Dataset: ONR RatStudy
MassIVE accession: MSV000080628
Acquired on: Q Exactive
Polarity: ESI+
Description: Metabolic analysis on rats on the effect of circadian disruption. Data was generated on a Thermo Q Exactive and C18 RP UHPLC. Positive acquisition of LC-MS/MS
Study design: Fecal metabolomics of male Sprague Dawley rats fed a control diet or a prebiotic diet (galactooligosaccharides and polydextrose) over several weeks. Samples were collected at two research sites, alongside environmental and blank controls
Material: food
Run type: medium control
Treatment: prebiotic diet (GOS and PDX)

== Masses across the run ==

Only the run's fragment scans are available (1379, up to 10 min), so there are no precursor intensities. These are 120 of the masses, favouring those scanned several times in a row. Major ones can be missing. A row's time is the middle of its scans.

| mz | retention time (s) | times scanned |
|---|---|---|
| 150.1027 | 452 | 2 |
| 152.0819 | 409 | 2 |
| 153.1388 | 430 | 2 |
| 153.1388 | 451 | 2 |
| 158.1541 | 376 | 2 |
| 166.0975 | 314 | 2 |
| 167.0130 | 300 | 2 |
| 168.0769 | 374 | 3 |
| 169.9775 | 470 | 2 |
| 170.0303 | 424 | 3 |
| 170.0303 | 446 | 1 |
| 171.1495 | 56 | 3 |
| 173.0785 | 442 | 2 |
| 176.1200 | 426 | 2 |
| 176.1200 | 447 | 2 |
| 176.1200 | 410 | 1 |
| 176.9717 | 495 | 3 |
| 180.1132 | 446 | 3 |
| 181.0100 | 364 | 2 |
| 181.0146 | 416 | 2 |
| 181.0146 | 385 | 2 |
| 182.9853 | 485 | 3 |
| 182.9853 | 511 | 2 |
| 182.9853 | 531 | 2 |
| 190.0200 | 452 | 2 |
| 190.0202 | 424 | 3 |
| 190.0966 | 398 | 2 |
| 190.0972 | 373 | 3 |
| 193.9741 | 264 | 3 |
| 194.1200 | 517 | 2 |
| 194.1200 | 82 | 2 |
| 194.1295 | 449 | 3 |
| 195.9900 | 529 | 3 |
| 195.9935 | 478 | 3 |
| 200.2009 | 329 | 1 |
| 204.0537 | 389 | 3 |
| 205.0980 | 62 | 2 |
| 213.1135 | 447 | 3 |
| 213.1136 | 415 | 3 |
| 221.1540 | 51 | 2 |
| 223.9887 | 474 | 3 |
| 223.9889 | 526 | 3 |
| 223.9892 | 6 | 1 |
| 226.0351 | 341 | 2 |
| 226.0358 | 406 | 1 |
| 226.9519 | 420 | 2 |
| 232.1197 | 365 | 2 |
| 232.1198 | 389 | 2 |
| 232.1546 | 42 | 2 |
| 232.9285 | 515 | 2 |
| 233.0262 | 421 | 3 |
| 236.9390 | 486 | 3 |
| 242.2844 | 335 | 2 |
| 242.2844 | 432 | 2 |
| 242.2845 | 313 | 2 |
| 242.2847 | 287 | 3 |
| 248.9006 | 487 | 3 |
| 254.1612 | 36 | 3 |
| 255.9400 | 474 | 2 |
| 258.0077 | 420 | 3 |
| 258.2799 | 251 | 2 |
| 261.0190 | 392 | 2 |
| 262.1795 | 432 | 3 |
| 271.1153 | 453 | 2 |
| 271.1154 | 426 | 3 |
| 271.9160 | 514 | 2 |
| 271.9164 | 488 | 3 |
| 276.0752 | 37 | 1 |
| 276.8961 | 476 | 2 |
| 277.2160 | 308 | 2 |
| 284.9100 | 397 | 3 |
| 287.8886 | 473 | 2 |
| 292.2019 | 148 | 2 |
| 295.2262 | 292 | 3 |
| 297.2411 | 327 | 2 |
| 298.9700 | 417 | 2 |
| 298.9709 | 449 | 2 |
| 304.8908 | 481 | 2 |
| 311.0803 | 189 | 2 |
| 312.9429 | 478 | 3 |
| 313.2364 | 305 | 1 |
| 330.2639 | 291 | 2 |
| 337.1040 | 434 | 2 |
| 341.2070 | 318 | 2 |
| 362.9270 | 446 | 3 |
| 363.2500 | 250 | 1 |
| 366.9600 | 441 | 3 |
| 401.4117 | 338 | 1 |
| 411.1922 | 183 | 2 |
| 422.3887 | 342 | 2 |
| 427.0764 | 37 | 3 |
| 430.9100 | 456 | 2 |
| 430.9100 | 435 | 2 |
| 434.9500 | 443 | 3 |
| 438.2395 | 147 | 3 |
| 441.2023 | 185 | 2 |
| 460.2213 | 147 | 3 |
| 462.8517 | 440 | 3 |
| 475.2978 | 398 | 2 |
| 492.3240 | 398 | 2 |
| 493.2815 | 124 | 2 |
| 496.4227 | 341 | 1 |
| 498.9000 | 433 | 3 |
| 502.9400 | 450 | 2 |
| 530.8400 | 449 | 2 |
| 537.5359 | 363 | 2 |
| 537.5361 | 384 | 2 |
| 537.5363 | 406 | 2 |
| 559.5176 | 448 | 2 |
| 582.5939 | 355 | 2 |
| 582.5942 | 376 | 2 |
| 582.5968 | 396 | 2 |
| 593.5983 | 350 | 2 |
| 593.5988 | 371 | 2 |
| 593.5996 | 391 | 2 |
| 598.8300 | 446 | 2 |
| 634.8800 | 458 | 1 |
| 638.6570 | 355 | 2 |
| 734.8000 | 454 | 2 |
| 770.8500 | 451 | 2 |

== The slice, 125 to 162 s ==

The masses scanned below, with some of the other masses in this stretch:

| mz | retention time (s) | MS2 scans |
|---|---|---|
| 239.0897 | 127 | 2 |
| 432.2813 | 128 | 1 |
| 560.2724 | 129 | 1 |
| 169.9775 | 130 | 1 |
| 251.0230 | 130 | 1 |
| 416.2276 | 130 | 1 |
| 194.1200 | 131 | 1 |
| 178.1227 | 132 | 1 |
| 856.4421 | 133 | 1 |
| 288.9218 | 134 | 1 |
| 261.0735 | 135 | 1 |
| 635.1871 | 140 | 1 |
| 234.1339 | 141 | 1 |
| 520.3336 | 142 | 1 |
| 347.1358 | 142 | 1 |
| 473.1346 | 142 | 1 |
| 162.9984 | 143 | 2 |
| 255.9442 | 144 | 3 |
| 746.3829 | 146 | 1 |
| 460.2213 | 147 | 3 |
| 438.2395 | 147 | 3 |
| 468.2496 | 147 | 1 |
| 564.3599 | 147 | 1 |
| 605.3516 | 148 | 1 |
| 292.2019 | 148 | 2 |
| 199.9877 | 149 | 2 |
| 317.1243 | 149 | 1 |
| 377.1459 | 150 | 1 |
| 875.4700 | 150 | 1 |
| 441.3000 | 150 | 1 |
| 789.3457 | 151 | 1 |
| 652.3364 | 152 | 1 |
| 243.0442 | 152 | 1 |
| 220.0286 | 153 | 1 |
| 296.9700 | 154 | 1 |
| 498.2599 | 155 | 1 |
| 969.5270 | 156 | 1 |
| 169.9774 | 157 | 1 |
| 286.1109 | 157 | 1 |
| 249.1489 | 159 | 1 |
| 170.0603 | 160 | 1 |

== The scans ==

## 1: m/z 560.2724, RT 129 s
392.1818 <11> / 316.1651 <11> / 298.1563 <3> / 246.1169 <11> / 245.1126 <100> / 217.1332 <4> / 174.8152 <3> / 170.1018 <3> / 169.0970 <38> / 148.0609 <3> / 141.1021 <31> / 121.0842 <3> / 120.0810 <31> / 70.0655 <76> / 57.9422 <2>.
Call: [M+H]+ of C27H37N5O8; probably CC(N)C(=O)N1CCCC1C(=O)NC(Cc1ccccc1)C(=O)N1CCCC1C(=O)NC(CCC(=O)O)C(=O)O or a near isomer. Estimated probability 0.76.
Annotated peaks:
  70.0655 C4H8N+
  120.0810 C8H10N+
  141.1021 C7H13N2O+
  169.0970 C8H13N2O2+
  217.1332 C13H17N2O+
  245.1126 C10H17N2O5+
  316.1651 C17H22N3O3+
  392.1818 C19H26N3O6+

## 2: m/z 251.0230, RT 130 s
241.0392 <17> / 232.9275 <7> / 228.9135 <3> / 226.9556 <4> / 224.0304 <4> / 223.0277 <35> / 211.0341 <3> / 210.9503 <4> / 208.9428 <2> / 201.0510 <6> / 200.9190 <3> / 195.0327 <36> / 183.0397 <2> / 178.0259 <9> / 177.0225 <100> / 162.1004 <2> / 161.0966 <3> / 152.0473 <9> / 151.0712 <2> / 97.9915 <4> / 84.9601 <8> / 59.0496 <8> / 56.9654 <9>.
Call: Reads as calcium adduct ion (CaC10H11O5+). Estimated probability 0.95.

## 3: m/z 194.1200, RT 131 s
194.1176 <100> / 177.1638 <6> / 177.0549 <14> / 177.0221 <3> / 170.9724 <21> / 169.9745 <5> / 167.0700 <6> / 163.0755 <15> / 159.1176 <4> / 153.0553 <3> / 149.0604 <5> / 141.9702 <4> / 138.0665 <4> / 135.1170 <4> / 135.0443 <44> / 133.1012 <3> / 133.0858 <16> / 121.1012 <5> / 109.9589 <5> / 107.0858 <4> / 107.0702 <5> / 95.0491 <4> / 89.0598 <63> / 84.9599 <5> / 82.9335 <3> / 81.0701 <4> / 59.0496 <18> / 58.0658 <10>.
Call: Likely formula C11H15NO2 ([M+H]+, ion C11H16NO2+). Estimated probability 0.87.
Annotated peaks:
  58.0658 C3H8N+
  59.0496 C3H7O+
  81.0701 C6H9+
  95.0491 C6H7O+
  107.0858 C8H11+
  121.1012 C9H13+
  133.1012 C10H13+
  135.0443 C8H7O2+
  135.1170 C10H15+
  149.0604 C9H9O2+
  163.0755 C10H11O2+
  194.1176 precursor

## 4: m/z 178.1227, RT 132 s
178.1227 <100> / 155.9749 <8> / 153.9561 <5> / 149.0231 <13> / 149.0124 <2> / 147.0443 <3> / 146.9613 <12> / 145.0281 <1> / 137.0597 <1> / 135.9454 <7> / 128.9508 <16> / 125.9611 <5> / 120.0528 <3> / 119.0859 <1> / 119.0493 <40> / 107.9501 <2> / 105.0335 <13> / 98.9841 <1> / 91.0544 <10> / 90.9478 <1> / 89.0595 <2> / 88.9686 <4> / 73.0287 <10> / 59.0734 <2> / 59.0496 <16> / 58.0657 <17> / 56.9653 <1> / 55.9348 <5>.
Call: Tentatively trimethyl(phenacyl)azanium, C[N+](C)(C)CC(=O)c1ccccc1 (C11H16NO, [M]+). Estimated probability 0.62.
Annotated peaks:
  58.0657 C3H8N+
  59.0496 C3H7O+
  91.0544 C7H7+
  105.0335 C7H5O+
  119.0493 C8H7O+
  178.1227 precursor
Ranked candidates for C11H16NO [M]+:
  62% trimethyl(phenacyl)azanium, C[N+](C)(C)CC(=O)c1ccccc1
  38% not listed

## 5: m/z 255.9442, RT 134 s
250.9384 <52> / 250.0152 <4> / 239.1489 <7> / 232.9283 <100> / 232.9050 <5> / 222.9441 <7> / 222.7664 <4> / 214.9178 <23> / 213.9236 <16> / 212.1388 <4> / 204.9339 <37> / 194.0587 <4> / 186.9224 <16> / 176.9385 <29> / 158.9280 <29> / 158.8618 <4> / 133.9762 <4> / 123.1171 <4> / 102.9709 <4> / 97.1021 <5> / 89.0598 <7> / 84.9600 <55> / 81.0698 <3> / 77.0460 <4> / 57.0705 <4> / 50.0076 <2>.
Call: Likely inorganic or metal-containing ion. Estimated probability 0.80.

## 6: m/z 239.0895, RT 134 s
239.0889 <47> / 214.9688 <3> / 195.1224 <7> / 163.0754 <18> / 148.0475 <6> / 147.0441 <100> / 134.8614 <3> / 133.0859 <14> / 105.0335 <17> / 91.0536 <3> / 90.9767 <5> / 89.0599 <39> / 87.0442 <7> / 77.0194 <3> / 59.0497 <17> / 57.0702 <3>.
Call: Likely formula C10H16O5 ([M+Na]+, ion C10H16NaO5+). This scan alone may not settle the call. Estimated probability 0.71.
Annotated peaks:
  59.0497 C3H7O+
  87.0442 C4H7O2+
  89.0599 C4H9O2+
  105.0335 C7H5O+
  133.0859 C6H13O3+
  147.0441 C9H7O2+
  163.0754 C10H11O2+
  239.0889 precursor

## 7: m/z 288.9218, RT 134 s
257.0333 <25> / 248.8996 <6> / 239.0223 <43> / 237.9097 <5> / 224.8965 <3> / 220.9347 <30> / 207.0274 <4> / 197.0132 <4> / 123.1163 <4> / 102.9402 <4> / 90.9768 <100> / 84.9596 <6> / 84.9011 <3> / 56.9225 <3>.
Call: Likely inorganic or metal-containing ion. Estimated probability 0.65.

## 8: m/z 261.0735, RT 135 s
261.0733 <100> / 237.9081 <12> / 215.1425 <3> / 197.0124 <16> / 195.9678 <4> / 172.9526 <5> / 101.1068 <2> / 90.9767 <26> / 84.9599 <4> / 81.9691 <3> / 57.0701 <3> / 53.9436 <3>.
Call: Tentative composition C12H14NaO5+. Another ion of the same compound would help confirm this.

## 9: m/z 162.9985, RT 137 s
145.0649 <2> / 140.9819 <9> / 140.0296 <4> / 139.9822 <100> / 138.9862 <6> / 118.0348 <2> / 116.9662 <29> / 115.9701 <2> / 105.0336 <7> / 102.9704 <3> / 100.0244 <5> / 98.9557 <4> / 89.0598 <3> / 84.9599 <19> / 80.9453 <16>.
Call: Likely inorganic or metal-containing ion. Estimated probability 0.80.

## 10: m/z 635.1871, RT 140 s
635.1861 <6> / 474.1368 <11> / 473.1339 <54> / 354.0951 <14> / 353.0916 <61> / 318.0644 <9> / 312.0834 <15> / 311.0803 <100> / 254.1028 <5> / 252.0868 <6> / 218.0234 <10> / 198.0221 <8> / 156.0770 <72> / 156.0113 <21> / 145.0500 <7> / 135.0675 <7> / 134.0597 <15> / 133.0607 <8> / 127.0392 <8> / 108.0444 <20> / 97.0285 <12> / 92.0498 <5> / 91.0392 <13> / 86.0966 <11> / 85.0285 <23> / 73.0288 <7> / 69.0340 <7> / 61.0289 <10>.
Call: [M+H]+ of C24H34N4O14S; probably COc1cc(NS(=O)(=O)c2ccc(NC3OC(CO)C(OC4OC(CO)C(O)C(O)C4O)C(O)C3O)cc2)nc(OC)n1 or a near isomer. Estimated probability 0.71.
Annotated peaks:
  61.0289 C2H5O2+
  69.0340 C4H5O+
  73.0288 C3H5O2+
  85.0285 C4H5O2+
  86.0966 C5H12N+
  91.0392 C3H7O3+
  92.0498 C6H6N+
  97.0285 C5H5O2+
  108.0444 C6H6NO+
  127.0392 C6H7O3+
  133.0607 C4H9N2O3+
  134.0597 C8H8NO+
  135.0675 C6H7N4+
  145.0500 C6H9O4+
  156.0113 C6H6NO2S+
  156.0770 C6H10N3O2+
  198.0221 C8H8NO3S+
  252.0868 C12H14NO5+
  254.1028 C12H16NO5+
  318.0644 C12H16NO7S+
  473.1339 C18H25N4O9S+
  635.1861 precursor

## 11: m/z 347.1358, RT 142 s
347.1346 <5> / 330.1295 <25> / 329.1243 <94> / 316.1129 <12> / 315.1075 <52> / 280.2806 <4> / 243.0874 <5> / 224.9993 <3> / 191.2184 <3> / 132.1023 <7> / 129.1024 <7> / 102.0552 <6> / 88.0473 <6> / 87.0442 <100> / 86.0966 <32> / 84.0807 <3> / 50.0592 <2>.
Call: Likely formula C16H18N4O5 ([M+H]+, ion C16H19N4O5+). Estimated probability 0.88.
Annotated peaks:
  86.0966 C5H12N+
  87.0442 C4H7O2+
  102.0552 C4H8NO2+
  129.1024 C6H13N2O+
  132.1023 C6H14NO2+
  243.0874 C12H11N4O2+
  315.1075 C15H15N4O4+
  329.1243 C16H17N4O4+
  347.1346 precursor

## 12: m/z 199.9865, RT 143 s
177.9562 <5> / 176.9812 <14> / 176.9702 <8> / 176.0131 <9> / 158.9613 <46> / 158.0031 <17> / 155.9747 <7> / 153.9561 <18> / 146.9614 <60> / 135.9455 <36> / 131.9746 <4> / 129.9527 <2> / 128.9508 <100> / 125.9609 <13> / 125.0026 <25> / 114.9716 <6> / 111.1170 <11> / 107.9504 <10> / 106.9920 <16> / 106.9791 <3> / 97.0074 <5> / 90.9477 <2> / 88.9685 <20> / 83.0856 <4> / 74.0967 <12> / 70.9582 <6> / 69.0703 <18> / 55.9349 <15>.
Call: Likely inorganic or metal-containing ion. Estimated probability 0.80.

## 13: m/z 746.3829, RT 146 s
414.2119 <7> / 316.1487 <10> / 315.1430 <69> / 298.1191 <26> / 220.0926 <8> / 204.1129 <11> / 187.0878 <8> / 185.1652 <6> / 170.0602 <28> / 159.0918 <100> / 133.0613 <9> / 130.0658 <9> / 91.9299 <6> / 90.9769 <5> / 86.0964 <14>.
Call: Tentative composition C34H52N9O10+. Estimated probability 0.56.
Annotated peaks:
  86.0964 C5H12N+
  130.0658 C9H8N+
  133.0613 C4H9N2O3+
  159.0918 C10H11N2+
  170.0602 C11H8NO+
  185.1652 C10H21N2O+
  187.0878 C11H11N2O+
  204.1129 C11H14N3O+
  220.0926 C7H14N3O5+
  298.1191 C16H16N3O3+

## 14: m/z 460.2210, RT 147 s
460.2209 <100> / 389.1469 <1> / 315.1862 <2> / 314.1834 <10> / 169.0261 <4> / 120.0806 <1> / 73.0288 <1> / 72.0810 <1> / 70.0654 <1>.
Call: Likely formula C25H31N3O4 ([M+Na]+, ion C25H31N3NaO4+). Estimated probability 0.72.
Annotated peaks:
  70.0654 C4H8N+
  72.0810 C4H10N+
  73.0288 C3H5O2+
  120.0806 C8H10N+
  169.0261 C9H6NaO2+
  314.1834 C16H25N3NaO2+
  389.1469 C21H22N2NaO4+
  460.2209 precursor

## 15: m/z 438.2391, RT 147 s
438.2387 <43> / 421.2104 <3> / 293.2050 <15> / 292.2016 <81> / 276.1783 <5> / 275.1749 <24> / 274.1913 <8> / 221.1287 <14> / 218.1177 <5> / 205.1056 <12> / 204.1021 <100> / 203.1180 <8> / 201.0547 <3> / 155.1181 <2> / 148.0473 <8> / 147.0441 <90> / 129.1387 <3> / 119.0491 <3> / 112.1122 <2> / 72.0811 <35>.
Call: Elutes with scan 14, and together they fit one molecule, C25H31N3O4, as [M+Na]+ there and [M+H]+ here. Putatively Dicoumaroyl Spermidine (C25H31N3O4, [M+H]+): O=C(C=Cc1ccc(O)cc1)NCCCCNCCCNC(=O)C=Cc1ccc(O)cc1 Isomers are not excluded.
Annotated peaks:
  72.0811 C4H10N+
  119.0491 C8H7O+
  129.1387 C7H17N2+
  147.0441 C9H7O2+ coumaroyl acylium
  203.1180 C12H15N2O+
  204.1021 C12H14NO2+
  221.1287 C12H17N2O2+
  274.1913 C16H24N3O+
  275.1749 C16H23N2O2+
  292.2016 C16H26N3O2+
  421.2104 C25H29N2O4+
  438.2387 precursor

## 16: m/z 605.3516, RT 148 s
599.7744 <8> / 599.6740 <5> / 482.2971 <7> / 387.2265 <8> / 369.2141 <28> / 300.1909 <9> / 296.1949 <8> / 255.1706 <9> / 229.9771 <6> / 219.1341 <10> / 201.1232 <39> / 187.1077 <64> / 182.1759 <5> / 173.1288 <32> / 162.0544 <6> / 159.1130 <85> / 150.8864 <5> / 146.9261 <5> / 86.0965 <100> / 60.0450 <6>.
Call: Tentatively CC(C)CC(NC(=O)C(CO)NC(=O)C(CC(C)C)NC(=O)C(NC(=O)C(N)CO)C(C)C)C(=O)NC(CO)C(=O)O or a related isomer (C26H48N6O10, [M+H]+). Estimated probability 0.50.
Annotated peaks:
  60.0450 C2H6NO+
  86.0965 C5H12N+
  159.1130 C7H15N2O2+
  162.0544 C9H8NO2+
  173.1288 C8H17N2O2+
  187.1077 C8H15N2O3+
  201.1232 C9H17N2O3+
  219.1341 C9H19N2O4+
  255.1706 C13H23N2O3+
Ranked candidates for C26H48N6O10 [M+H]+:
  17% CC(C)CC(NC(=O)C(CO)NC(=O)C(CC(C)C)NC(=O)C(NC(=O)C(N)CO)C(C)C)C(=O)NC(CO)C(=O)O
  83% not listed

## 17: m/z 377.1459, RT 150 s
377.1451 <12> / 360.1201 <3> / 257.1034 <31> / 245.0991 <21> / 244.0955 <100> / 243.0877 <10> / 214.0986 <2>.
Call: [M+H]+ of C17H20N4O6, probably Riboflavin, Cc1cc2nc3c(=O)[nH]c(=O)nc-3n(CC(O)C(O)C(O)CO)c2cc1C. This scan alone may not settle the call. Estimated probability 0.76.
Ranked candidates for C17H20N4O6 [M+H]+:
  76% Riboflavin, Cc1cc2nc3c(=O)[nH]c(=O)nc-3n(CC(O)C(O)C(O)CO)c2cc1C
  24% not listed

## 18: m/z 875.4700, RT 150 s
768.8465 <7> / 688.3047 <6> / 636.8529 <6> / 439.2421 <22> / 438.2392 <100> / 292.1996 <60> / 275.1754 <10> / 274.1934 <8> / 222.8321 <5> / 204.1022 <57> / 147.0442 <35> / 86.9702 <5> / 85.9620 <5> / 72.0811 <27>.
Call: Comes out with scan 15, and together they fit one molecule, C25H31N3O4, as [M+H]+ there and [2M+H]+ here. That would make the ion C50H63N6O8+.
Annotated peaks:
  72.0811 C4H10N+
  147.0442 C9H7O2+
  204.1022 C12H14NO2+
  275.1754 C16H23N2O2+
  438.2392 C25H32N3O4+
  688.3047 C41H42N3O7+

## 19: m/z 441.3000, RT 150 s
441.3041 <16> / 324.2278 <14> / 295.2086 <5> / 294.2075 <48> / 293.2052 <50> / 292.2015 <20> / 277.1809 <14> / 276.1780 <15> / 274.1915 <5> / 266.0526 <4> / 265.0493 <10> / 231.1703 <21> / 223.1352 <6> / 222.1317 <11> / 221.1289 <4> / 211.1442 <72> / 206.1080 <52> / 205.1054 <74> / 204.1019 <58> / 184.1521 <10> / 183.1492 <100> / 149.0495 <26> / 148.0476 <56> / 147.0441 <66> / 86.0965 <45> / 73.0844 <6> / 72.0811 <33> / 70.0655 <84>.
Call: By mass alone: 86.0965 C5H12N+, 72.0811 C4H10N+, 70.0655 C4H8N+. Possible markers: 86.0965 (leucine or isoleucine immonium), 70.0655 (proline immonium). Formula: undetermined. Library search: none.

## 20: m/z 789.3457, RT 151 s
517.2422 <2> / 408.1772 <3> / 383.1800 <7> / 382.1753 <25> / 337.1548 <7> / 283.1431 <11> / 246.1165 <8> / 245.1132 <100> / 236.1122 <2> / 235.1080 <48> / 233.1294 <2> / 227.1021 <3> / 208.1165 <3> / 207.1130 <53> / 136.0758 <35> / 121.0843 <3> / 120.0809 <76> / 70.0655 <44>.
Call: [M+H]+ of C40H48N6O11; probably CC(N)C(=O)NC(Cc1ccc(O)cc1)C(=O)NC(Cc1ccccc1)C(=O)NC(Cc1ccc(O)cc1)C(=O)N1CCCC1C(=O)NC(CCC(=O)O)C(=O)O or a near isomer. Estimated probability 0.76.
Annotated peaks:
  70.0655 C4H8N+
  120.0809 C8H10N+
  136.0758 C8H10NO+
  207.1130 C11H15N2O2+
  235.1080 C12H15N2O3+
  245.1132 C10H17N2O5+
  337.1548 C20H21N2O3+
  382.1753 C21H24N3O4+

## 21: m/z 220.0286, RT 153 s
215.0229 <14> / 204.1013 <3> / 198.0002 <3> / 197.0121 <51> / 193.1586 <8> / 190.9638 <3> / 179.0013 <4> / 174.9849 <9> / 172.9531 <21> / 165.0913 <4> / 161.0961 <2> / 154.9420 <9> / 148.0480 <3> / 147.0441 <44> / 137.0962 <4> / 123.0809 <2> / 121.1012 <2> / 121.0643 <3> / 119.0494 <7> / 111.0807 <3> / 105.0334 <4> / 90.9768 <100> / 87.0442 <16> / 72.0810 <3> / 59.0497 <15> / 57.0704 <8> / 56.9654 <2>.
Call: By mass alone: 87.0442 C4H7O2+, 59.0497 C3H7O+, 57.0704 C4H9+. Formula: undetermined. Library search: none.

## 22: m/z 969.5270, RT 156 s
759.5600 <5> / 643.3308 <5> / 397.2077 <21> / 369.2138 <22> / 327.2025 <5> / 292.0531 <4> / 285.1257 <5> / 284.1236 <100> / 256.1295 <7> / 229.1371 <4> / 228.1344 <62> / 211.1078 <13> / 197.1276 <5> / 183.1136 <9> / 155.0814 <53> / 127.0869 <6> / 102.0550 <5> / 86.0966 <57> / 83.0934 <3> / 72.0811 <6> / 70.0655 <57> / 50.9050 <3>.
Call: By mass alone: 127.0869 C6H11N2O+, 86.0966 C5H12N+, 72.0811 C4H10N+, 70.0655 C4H8N+. Possible markers: 86.0966 (leucine or isoleucine immonium), 70.0655 (proline immonium). Formula: undetermined. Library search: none.

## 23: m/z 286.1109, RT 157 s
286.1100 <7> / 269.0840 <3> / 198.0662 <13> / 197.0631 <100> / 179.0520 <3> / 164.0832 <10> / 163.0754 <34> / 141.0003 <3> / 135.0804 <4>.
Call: Candidate ion formulas, none certain: C13H20NO4S+, score 0.76. The first would be C13H19NO4S as [M+H]+. If C13H20NO4S+: peaks explained: 197.0631 C10H13O2S+, 163.0754 C10H11O2+. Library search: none.

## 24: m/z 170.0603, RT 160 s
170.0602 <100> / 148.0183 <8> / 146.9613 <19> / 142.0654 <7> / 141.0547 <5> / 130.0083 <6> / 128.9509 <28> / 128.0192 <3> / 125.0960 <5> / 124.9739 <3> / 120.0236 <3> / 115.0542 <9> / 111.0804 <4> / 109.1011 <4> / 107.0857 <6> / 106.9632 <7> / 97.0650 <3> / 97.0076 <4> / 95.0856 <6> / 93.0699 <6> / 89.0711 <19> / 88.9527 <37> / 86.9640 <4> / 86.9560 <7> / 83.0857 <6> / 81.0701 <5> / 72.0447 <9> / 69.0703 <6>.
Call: Tentative composition C11H8NO+. This spectrum alone may not be enough to confirm it. Much of the strong signal is not assigned to this ion.

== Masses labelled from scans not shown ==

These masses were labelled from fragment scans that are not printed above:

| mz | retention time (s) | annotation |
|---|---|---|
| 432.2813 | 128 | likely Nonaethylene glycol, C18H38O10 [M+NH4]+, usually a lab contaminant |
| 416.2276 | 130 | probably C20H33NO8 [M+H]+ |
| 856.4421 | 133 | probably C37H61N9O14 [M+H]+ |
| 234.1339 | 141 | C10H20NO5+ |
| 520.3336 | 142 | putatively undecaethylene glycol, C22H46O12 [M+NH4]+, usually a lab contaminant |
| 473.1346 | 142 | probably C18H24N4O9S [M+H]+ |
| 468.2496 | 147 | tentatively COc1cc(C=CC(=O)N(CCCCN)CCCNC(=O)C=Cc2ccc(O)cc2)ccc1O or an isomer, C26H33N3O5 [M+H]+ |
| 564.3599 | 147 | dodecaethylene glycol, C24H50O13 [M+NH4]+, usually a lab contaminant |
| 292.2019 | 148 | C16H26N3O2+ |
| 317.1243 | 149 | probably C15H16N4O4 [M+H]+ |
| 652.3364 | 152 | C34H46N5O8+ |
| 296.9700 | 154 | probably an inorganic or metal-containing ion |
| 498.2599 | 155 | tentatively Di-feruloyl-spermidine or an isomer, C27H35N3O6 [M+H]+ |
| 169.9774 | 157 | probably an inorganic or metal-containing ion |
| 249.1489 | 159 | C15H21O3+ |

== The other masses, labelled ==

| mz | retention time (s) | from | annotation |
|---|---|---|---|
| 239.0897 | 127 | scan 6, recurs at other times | probably C10H16O5 [M+Na]+ (perhaps background, or a peak's tail) |
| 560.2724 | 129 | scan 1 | likely CC(N)C(=O)N1CCCC1C(=O)NC(Cc1ccccc1)C(=O)N1CCCC1C(=O)NC(CCC(=O)O)C(=O)O or an isomer, C27H37N5O8 [M+H]+ |
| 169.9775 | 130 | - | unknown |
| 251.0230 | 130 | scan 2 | probably a calcium adduct ion |
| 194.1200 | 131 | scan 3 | probably C11H15NO2 [M+H]+ |
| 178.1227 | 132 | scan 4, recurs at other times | tentatively trimethyl(phenacyl)azanium, C11H16NO [M]+ (perhaps background, or a peak's tail) |
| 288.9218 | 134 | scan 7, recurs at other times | probably an inorganic or metal-containing ion (perhaps background, or a peak's tail) |
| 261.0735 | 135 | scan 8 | tentatively C12H14NaO5+ |
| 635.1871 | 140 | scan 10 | likely COc1cc(NS(=O)(=O)c2ccc(NC3OC(CO)C(OC4OC(CO)C(O)C(O)C4O)C(O)C3O)cc2)nc(OC)n1 or an isomer, C24H34N4O14S [M+H]+ |
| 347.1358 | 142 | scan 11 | probably C16H18N4O5 [M+H]+ |
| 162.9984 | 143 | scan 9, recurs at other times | probably an inorganic or metal-containing ion (perhaps background, or a peak's tail) |
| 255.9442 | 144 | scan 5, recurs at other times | probably an inorganic or metal-containing ion (perhaps background, or a peak's tail) |
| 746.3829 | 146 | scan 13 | tentatively C34H52N9O10+ |
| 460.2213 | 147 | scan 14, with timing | probably [M+Na]+ of the molecule that gives 438.2395 (putatively Dicoumaroyl Spermidine) |
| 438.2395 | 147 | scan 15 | putatively Dicoumaroyl Spermidine, C25H31N3O4 [M+H]+ |
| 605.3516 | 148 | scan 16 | tentatively CC(C)CC(NC(=O)C(CO)NC(=O)C(CC(C)C)NC(=O)C(NC(=O)C(N)CO)C(C)C)C(=O)NC(CO)C(=O)O or an isomer, C26H48N6O10 [M+H]+ |
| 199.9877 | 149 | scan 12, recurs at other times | probably an inorganic or metal-containing ion (perhaps background, or a peak's tail) |
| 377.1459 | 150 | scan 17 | likely Riboflavin, C17H20N4O6 [M+H]+ |
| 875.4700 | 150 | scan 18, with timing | probably [2M+H]+ of the molecule that gives 438.2395 (putatively Dicoumaroyl Spermidine) |
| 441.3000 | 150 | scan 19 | unknown |
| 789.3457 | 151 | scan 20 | likely CC(N)C(=O)NC(Cc1ccc(O)cc1)C(=O)NC(Cc1ccccc1)C(=O)NC(Cc1ccc(O)cc1)C(=O)N1CCCC1C(=O)NC(CCC(=O)O)C(=O)O or an isomer, C40H48N6O11 [M+H]+ |
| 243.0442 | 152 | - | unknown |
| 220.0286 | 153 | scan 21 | unknown |
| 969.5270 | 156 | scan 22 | unknown |
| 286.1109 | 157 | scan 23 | unknown |
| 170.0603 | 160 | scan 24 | tentatively C11H8NO+ (the spectrum may be mixed) |

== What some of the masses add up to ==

- At 147 s, 3 masses probably come from one molecule, putatively Dicoumaroyl Spermidine (C25H31N3O4): 438.2395 [M+H]+, 460.2213 [M+Na]+ and 875.4700 [2M+H]+.